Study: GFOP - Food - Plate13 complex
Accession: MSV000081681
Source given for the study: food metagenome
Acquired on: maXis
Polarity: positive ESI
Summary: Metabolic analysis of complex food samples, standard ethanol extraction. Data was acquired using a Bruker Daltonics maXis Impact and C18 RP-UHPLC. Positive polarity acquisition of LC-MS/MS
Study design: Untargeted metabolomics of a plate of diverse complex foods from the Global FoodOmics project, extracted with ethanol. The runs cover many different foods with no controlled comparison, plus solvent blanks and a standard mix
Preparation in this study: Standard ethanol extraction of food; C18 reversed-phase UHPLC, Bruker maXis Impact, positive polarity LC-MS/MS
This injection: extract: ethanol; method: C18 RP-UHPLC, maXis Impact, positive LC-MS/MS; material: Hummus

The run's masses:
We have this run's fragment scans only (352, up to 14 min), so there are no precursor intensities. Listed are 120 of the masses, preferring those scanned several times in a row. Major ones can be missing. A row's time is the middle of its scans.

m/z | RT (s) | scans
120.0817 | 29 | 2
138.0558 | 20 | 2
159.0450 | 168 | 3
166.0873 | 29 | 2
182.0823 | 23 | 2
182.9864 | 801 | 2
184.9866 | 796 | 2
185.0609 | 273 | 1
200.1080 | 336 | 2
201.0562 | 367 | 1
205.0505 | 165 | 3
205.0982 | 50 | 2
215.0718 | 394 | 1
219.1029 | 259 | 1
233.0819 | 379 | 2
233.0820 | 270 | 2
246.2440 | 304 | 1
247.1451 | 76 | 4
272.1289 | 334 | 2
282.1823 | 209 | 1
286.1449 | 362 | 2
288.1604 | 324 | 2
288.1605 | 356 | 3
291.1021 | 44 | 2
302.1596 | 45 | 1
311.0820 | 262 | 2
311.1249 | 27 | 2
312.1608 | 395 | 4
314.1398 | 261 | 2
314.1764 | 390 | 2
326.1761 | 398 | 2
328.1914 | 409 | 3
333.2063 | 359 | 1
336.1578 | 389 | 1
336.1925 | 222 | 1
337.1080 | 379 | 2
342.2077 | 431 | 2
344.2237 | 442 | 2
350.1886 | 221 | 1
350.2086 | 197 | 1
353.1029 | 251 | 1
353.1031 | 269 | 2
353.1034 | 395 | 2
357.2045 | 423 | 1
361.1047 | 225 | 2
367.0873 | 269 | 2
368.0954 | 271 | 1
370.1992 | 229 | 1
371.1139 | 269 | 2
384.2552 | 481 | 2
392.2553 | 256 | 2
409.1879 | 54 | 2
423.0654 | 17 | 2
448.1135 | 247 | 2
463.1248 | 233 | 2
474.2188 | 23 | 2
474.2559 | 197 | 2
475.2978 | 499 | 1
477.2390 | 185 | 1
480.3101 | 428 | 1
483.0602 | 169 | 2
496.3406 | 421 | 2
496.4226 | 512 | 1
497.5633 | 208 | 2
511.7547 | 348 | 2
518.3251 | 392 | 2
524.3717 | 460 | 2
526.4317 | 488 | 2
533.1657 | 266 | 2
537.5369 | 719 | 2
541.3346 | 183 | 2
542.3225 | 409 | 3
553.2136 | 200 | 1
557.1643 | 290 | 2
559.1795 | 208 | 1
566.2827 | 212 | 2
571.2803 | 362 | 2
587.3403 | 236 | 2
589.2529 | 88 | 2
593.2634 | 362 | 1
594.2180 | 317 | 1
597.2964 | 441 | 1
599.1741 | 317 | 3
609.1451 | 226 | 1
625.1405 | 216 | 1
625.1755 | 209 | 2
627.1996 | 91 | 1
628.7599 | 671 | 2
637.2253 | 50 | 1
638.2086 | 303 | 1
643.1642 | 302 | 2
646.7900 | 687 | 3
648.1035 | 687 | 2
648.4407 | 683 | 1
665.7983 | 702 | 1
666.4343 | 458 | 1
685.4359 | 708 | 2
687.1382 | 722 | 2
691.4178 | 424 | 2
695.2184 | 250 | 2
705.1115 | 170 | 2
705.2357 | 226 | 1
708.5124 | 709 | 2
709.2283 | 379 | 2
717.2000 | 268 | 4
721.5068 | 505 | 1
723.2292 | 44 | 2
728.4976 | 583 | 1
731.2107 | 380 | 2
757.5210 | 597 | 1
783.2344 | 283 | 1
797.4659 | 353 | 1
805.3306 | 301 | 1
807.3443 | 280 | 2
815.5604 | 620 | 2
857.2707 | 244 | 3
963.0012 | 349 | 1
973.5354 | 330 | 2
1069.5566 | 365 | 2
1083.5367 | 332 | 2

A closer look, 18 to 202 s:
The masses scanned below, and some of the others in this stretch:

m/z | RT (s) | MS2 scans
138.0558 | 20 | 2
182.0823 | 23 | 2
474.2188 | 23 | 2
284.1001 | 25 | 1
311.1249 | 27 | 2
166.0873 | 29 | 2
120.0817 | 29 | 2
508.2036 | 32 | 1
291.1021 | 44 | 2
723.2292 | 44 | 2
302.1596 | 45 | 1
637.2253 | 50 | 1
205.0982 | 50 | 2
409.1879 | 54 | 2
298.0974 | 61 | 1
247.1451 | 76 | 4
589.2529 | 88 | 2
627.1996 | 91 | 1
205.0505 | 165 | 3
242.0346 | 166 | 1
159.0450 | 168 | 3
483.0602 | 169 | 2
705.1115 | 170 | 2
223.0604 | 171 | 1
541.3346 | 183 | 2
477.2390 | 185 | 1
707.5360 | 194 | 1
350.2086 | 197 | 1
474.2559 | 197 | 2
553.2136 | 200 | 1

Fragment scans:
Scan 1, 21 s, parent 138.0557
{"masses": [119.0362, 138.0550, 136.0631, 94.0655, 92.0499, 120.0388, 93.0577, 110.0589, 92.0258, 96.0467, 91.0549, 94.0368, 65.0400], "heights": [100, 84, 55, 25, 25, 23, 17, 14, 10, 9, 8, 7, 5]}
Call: Ion formula C7H8NO2+; adduct and structure open.

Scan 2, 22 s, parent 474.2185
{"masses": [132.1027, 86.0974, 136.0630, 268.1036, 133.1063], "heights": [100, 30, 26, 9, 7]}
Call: Small ions: 86.0974 C5H12N+. No formula scored well. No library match.

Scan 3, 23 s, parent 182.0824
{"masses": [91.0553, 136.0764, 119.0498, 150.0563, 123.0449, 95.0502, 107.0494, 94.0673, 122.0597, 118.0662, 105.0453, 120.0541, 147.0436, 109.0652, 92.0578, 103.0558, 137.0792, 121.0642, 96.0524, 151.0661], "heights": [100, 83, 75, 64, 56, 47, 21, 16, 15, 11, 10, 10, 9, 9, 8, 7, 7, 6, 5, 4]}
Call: Ion formula C9H12NO3+; adduct and structure open. Likely class: Carboxylic acids and derivatives.
Peak assignments: 150.0563: C8H8NO2+ | 136.0764: C8H10NO+ | 123.0449: C7H7O2+ | 119.0498: C8H7O+ | 118.0662: C8H8N+ | 109.0652: C7H9O+ | 107.0494: C7H7O+ | 103.0558: C8H7+ | 95.0502: C6H7O+ | 91.0553: C7H7+

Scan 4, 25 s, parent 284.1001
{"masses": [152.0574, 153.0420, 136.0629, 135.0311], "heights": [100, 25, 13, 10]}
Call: Ion C10H14N5O5+, likely [M+H]+ of C10H13N5O5; structure open. Likely class: Purine nucleosides.
Peak assignments: 153.0420: C5H5N4O2+ | 152.0574: C5H6N5O+ | 136.0629: C5H6N5+ | 135.0311: C5H3N4O+
Chance of each structure for C10H13N5O5 [M+H]+: Guanosine, Nc1nc2c(ncn2C2OC(CO)C(O)C2O)c(=O)[nH]1 43% | not listed 57%

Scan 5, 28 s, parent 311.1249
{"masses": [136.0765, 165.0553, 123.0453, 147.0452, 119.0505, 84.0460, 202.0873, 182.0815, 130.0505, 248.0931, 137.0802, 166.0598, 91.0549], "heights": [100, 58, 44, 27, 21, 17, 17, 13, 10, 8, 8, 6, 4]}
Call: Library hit: Glutamyltyrosine; C14H18N2O6; [M+H]+; NC(CCC(=O)NC(Cc1ccc(O)cc1)C(=O)O)C(=O)O. Stereochemistry is not determined.
Peak assignments: 248.0931: C13H14NO4+ | 202.0873: C12H12NO2+ | 182.0815: C9H12NO3+ from *NC(Cc1ccc(O)cc1)C(=O)O | 165.0553: C9H9O3+ from *C(Cc1ccc(O)cc1)C(=O)O | 147.0452: C9H7O2+ | 136.0765: C8H10NO+ tyrosine immonium | 130.0505: C5H8NO3+ from *C(=O)CCC(N)C(=O)O | 123.0453: C7H7O2+ | 119.0505: C8H7O+ | 91.0549: C7H7+ benzyl/tropylium

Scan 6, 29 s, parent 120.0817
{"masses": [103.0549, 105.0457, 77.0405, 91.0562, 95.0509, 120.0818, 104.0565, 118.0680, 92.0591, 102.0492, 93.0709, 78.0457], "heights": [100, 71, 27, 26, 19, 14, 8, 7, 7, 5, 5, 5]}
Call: Ion formula C8H10N+; adduct and structure open. Possibly formed in the source. Some main peaks are unassigned, so the spectrum may be mixed.

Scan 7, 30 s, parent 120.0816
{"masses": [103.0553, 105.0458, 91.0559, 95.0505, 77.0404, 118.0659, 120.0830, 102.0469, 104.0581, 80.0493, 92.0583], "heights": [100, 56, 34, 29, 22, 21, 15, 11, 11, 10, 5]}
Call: Ion formula C8H10N+; adduct and structure open. Possibly formed in the source.

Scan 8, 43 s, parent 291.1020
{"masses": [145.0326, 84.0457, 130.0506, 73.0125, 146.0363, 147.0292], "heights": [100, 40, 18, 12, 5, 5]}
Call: Neutral formula C11H18N2O5S ([M+H]+); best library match Glutamyl-S-allylcysteine, SMILES C=CCSCC(NC(=O)CCC(N)C(=O)O)C(=O)O. Isomers are not excluded.
Peak assignments: 145.0326: C6H9O2S+ from *C(CSCC=C)C(=O)O | 130.0506: C5H8NO3+ from *C(=O)CCC(N)C(=O)O | 84.0457: C4H6NO+

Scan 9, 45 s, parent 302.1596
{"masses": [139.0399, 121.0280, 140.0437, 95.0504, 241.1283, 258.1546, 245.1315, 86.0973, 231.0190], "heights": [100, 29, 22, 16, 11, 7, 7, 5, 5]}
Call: Small ions: 95.0504 C6H7O+, 86.0973 C5H12N+. No formula scored well. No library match.

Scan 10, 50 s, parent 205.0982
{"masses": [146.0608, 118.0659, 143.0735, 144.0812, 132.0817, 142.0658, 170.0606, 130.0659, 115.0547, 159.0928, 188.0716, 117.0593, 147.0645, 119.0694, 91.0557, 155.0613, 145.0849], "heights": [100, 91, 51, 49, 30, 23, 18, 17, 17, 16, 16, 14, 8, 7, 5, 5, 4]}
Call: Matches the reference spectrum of Tryptophan. Formula C11H12N2O2, ion [M+H]+, structure NC(Cc1c[nH]c2ccccc12)C(=O)O.
Peak assignments: 188.0716: C11H10NO2+ | 170.0606: C11H8NO+ | 159.0928: C10H11N2+ tryptophan immonium | 146.0608: C9H8NO+ | 144.0812: C10H10N+ | 143.0735: C10H9N+• | 142.0658: C10H8N+ | 132.0817: C9H10N+ from *Cc1c[nH]c2ccccc12 | 130.0659: C9H8N+ indolylmethyl (quinolinium) | 118.0659: C8H8N+ from *c1c[nH]c2ccccc12 | 115.0547: C9H7+ | 91.0557: C7H7+

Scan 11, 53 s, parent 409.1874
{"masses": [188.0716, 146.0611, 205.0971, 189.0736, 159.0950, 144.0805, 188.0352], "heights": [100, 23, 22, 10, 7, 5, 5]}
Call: Elutes with scan 10, and the two masses fit one molecule, C11H12N2O2, as [M+H]+ there and [2M+H]+ here. The ion is then C22H25N4O4+.
Peak assignments: 188.0716: C11H10NO2+ | 188.0352: C10H6NO3+ | 146.0611: C9H8NO+

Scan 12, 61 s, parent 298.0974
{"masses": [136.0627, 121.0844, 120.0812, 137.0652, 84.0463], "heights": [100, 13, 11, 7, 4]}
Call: [M+H]+ of C11H15N5O3S; probably 5'-methylthioadenosine, CSCC1OC(n2cnc3c(N)ncnc32)C(O)C1O or a near isomer. Likely class: 5'-deoxyribonucleosides.
Peak assignments: 136.0627: C5H6N5+ | 120.0812: C8H10N+
Chance of each structure for C11H15N5O3S [M+H]+: 5'-methylthioadenosine, CSCC1OC(n2cnc3c(N)ncnc32)C(O)C1O 37% | not listed 63%

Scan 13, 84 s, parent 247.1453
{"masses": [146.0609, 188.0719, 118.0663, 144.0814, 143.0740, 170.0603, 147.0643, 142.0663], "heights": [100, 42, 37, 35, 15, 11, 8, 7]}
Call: Ion formula C14H19N2O2+; adduct and structure open. Likely class: Carboxylic acids and derivatives.
Peak assignments: 188.0719: C11H10NO2+ | 170.0603: C11H8NO+ | 146.0609: C9H8NO+ | 144.0814: C10H10N+ | 143.0740: C10H9N+• | 142.0663: C10H8N+ | 118.0663: C8H8N+

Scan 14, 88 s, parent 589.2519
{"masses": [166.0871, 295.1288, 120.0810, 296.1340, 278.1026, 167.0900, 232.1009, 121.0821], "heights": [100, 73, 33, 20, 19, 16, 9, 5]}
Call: Ion formula C28H37N4O10+; adduct and structure open. Likely class: Carboxylic acids and derivatives.
Peak assignments: 295.1288: C14H19N2O5+ | 166.0871: C9H12NO2+ | 120.0810: C8H10N+

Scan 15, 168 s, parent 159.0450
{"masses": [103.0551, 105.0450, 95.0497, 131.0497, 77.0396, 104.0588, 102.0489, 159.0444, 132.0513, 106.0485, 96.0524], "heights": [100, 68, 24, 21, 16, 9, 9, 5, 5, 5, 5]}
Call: Ion formula C10H7O2+; adduct and structure open. Possibly formed in the source.
Peak assignments: 159.0444: C10H7O2+ (precursor) | 131.0497: C9H7O+ | 103.0551: C8H7+ | 77.0396: C6H5+

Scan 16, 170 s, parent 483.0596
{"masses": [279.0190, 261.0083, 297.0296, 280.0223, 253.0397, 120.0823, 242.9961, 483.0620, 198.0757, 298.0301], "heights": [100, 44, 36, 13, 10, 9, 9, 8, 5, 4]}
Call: Small ions: 120.0823 C8H10N+. Tentative formulas, best first: C15H21N2O12P2+, score 0.10. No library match.

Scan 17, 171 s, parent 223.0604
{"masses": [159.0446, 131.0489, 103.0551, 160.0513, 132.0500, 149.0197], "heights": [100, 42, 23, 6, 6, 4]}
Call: Ion C11H11O5+, likely [M+H]+ of C11H10O5; structure open.
Peak assignments: 159.0446: C10H7O2+ | 103.0551: C8H7+
Chance of each structure for C11H10O5 [M+H]+: 2-Succinylbenzoate, O=C(O)CCC(=O)c1ccccc1C(=O)O 30% | not listed 70%

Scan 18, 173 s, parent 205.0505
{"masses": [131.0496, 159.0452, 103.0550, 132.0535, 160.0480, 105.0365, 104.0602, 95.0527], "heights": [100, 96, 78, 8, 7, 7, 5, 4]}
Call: Ion C11H9O4+, likely [M+H]+ of C11H8O4; structure open.
Peak assignments: 159.0452: C10H7O2+ | 131.0496: C9H7O+ | 103.0550: C8H7+
Chance of each structure for C11H8O4 [M+H]+: 2-(2-oxochromen-8-yl)acetic acid, O=C(O)Cc1cccc2ccc(=O)oc12 35% | 2-(1-oxoisochromen-3-yl)acetic acid, O=C(O)Cc1cc2ccccc2c(=O)o1 4% | Spirodilactone, O=C1CCC2(O1)OC(=O)c1ccccc12 3% | not listed 58%

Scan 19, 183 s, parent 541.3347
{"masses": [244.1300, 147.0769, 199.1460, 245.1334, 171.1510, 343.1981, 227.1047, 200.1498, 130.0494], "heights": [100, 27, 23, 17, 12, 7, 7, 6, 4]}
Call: Small ions: 171.1510 C9H19N2O+, 147.0769 C5H11N2O3+. No formula scored well. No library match.

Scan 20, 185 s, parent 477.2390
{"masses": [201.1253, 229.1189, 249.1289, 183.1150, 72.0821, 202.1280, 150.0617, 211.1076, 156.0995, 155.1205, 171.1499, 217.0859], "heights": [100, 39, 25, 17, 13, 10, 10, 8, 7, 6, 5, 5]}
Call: Tentative composition C20H37N4O7S+.
Peak assignments: 229.1189: C10H17N2O4+ | 201.1253: C9H17N2O3+ | 183.1150: C9H15N2O2+ | 171.1499: C9H19N2O+ | 72.0821: C4H10N+

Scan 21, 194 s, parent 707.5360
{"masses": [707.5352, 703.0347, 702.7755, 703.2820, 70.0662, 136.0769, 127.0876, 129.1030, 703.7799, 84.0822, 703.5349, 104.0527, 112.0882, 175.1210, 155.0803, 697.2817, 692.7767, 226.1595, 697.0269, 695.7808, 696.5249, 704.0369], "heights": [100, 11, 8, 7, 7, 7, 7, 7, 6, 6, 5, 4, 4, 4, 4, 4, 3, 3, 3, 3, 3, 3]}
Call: Small ions: 136.0769 C8H10NO+, 127.0876 C6H11N2O+, 84.0822 C5H10N+, 70.0662 C4H8N+. No formula scored well. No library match.

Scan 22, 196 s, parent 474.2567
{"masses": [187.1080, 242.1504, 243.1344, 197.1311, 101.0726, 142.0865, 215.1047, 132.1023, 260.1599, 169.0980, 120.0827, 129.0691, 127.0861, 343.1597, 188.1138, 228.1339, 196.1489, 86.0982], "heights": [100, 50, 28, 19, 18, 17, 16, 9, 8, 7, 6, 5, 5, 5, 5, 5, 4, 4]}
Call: Ion C20H36N5O8+, likely [M+H]+ of C20H35N5O8; structure open.
Peak assignments: 243.1344: C11H19N2O4+ | 242.1504: C11H20N3O3+ | 215.1047: C9H15N2O4+ | 187.1080: C8H15N2O3+ | 169.0980: C8H13N2O2+ | 142.0865: C7H12NO2+ | 132.1023: C6H14NO2+

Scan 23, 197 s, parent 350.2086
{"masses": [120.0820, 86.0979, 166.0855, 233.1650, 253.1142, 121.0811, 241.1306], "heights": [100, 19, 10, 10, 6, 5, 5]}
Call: Ion C18H28N3O4+, likely [M+H]+ of C18H27N3O4; structure open.
Peak assignments: 233.1650: C14H21N2O+ | 120.0820: C8H10N+ | 86.0979: C5H12N+
Chance of each structure for C18H27N3O4 [M+H]+: Phe-Leu-Ala, CC(C)CC(NC(=O)C(N)Cc1ccccc1)C(=O)NC(C)C(=O)O 14% | Phe-Ala-Ile, CCC(C)C(NC(=O)C(C)NC(=O)C(N)Cc1ccccc1)C(=O)O 7% | Phe-Ile-Ala, CCC(C)C(NC(=O)C(N)Cc1ccccc1)C(=O)NC(C)C(=O)O 6% | not listed 73%

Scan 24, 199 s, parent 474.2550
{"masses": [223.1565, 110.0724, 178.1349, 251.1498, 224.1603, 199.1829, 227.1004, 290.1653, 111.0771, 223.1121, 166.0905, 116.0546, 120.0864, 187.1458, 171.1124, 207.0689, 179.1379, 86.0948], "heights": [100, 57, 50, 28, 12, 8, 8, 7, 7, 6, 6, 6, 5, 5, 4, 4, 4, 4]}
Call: Ion C20H36N5O8+, likely [M+H]+ of C20H35N5O8; structure open. A better scan would help confirm this.
Peak assignments: 251.1498: C11H23O6+ | 227.1004: C5H15N4O6+ | 223.1121: C16H15O+ | 199.1829: C11H23N2O+ | 187.1458: C9H19N2O2+ | 178.1349: C10H16N3+ | 110.0724: C5H8N3+

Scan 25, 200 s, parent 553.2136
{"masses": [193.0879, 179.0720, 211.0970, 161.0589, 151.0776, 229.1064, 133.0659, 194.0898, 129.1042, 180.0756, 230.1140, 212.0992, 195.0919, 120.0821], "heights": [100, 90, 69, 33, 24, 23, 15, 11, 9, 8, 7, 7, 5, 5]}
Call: Tentative composition C23H37O15+. Likely class: Prenol lipids.
Peak assignments: 211.0970: C11H15O4+ | 193.0879: C11H13O3+ | 179.0720: C10H11O3+ | 133.0659: C9H9O+

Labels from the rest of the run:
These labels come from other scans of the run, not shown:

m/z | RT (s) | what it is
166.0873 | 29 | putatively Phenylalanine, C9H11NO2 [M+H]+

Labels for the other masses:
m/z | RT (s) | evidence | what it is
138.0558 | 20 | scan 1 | probably C7H8NO2+
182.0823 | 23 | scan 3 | C9H12NO3+
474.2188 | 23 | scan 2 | not assigned
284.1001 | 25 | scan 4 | probably C10H13N5O5 [M+H]+
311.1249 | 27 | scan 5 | putatively Glutamyltyrosine, C14H18N2O6 [M+H]+
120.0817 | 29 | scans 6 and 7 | probably C8H10N+ (the spectrum may be mixed)
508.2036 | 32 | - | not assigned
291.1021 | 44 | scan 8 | putatively Glutamyl-S-allylcysteine, C11H18N2O5S [M+H]+
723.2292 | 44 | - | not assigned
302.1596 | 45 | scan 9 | not assigned
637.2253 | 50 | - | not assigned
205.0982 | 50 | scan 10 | putatively Tryptophan, C11H12N2O2 [M+H]+
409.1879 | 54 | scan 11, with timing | probably [2M+H]+ of the molecule that gives 205.0982 (putatively Tryptophan)
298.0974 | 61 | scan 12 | likely 5'-methylthioadenosine or an isomer, C11H15N5O3S [M+H]+
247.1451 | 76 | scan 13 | C14H19N2O2+
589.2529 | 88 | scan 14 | C28H37N4O10+
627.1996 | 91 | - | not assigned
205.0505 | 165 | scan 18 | probably C11H8O4 [M+H]+
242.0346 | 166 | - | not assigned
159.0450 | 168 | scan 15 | probably C10H7O2+
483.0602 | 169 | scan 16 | not assigned
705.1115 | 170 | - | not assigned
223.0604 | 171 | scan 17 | probably C11H10O5 [M+H]+
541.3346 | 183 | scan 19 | not assigned
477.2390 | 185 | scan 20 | tentatively C20H37N4O7S+
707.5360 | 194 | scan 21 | not assigned
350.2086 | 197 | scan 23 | probably C18H27N3O4 [M+H]+
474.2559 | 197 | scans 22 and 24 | probably C20H35N5O8 [M+H]+
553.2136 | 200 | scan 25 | tentatively C23H37O15+

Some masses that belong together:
- At 50 s, 2 masses probably come from one molecule, putatively Tryptophan (C11H12N2O2): 205.0982 [M+H]+ and 409.1879 [2M+H]+.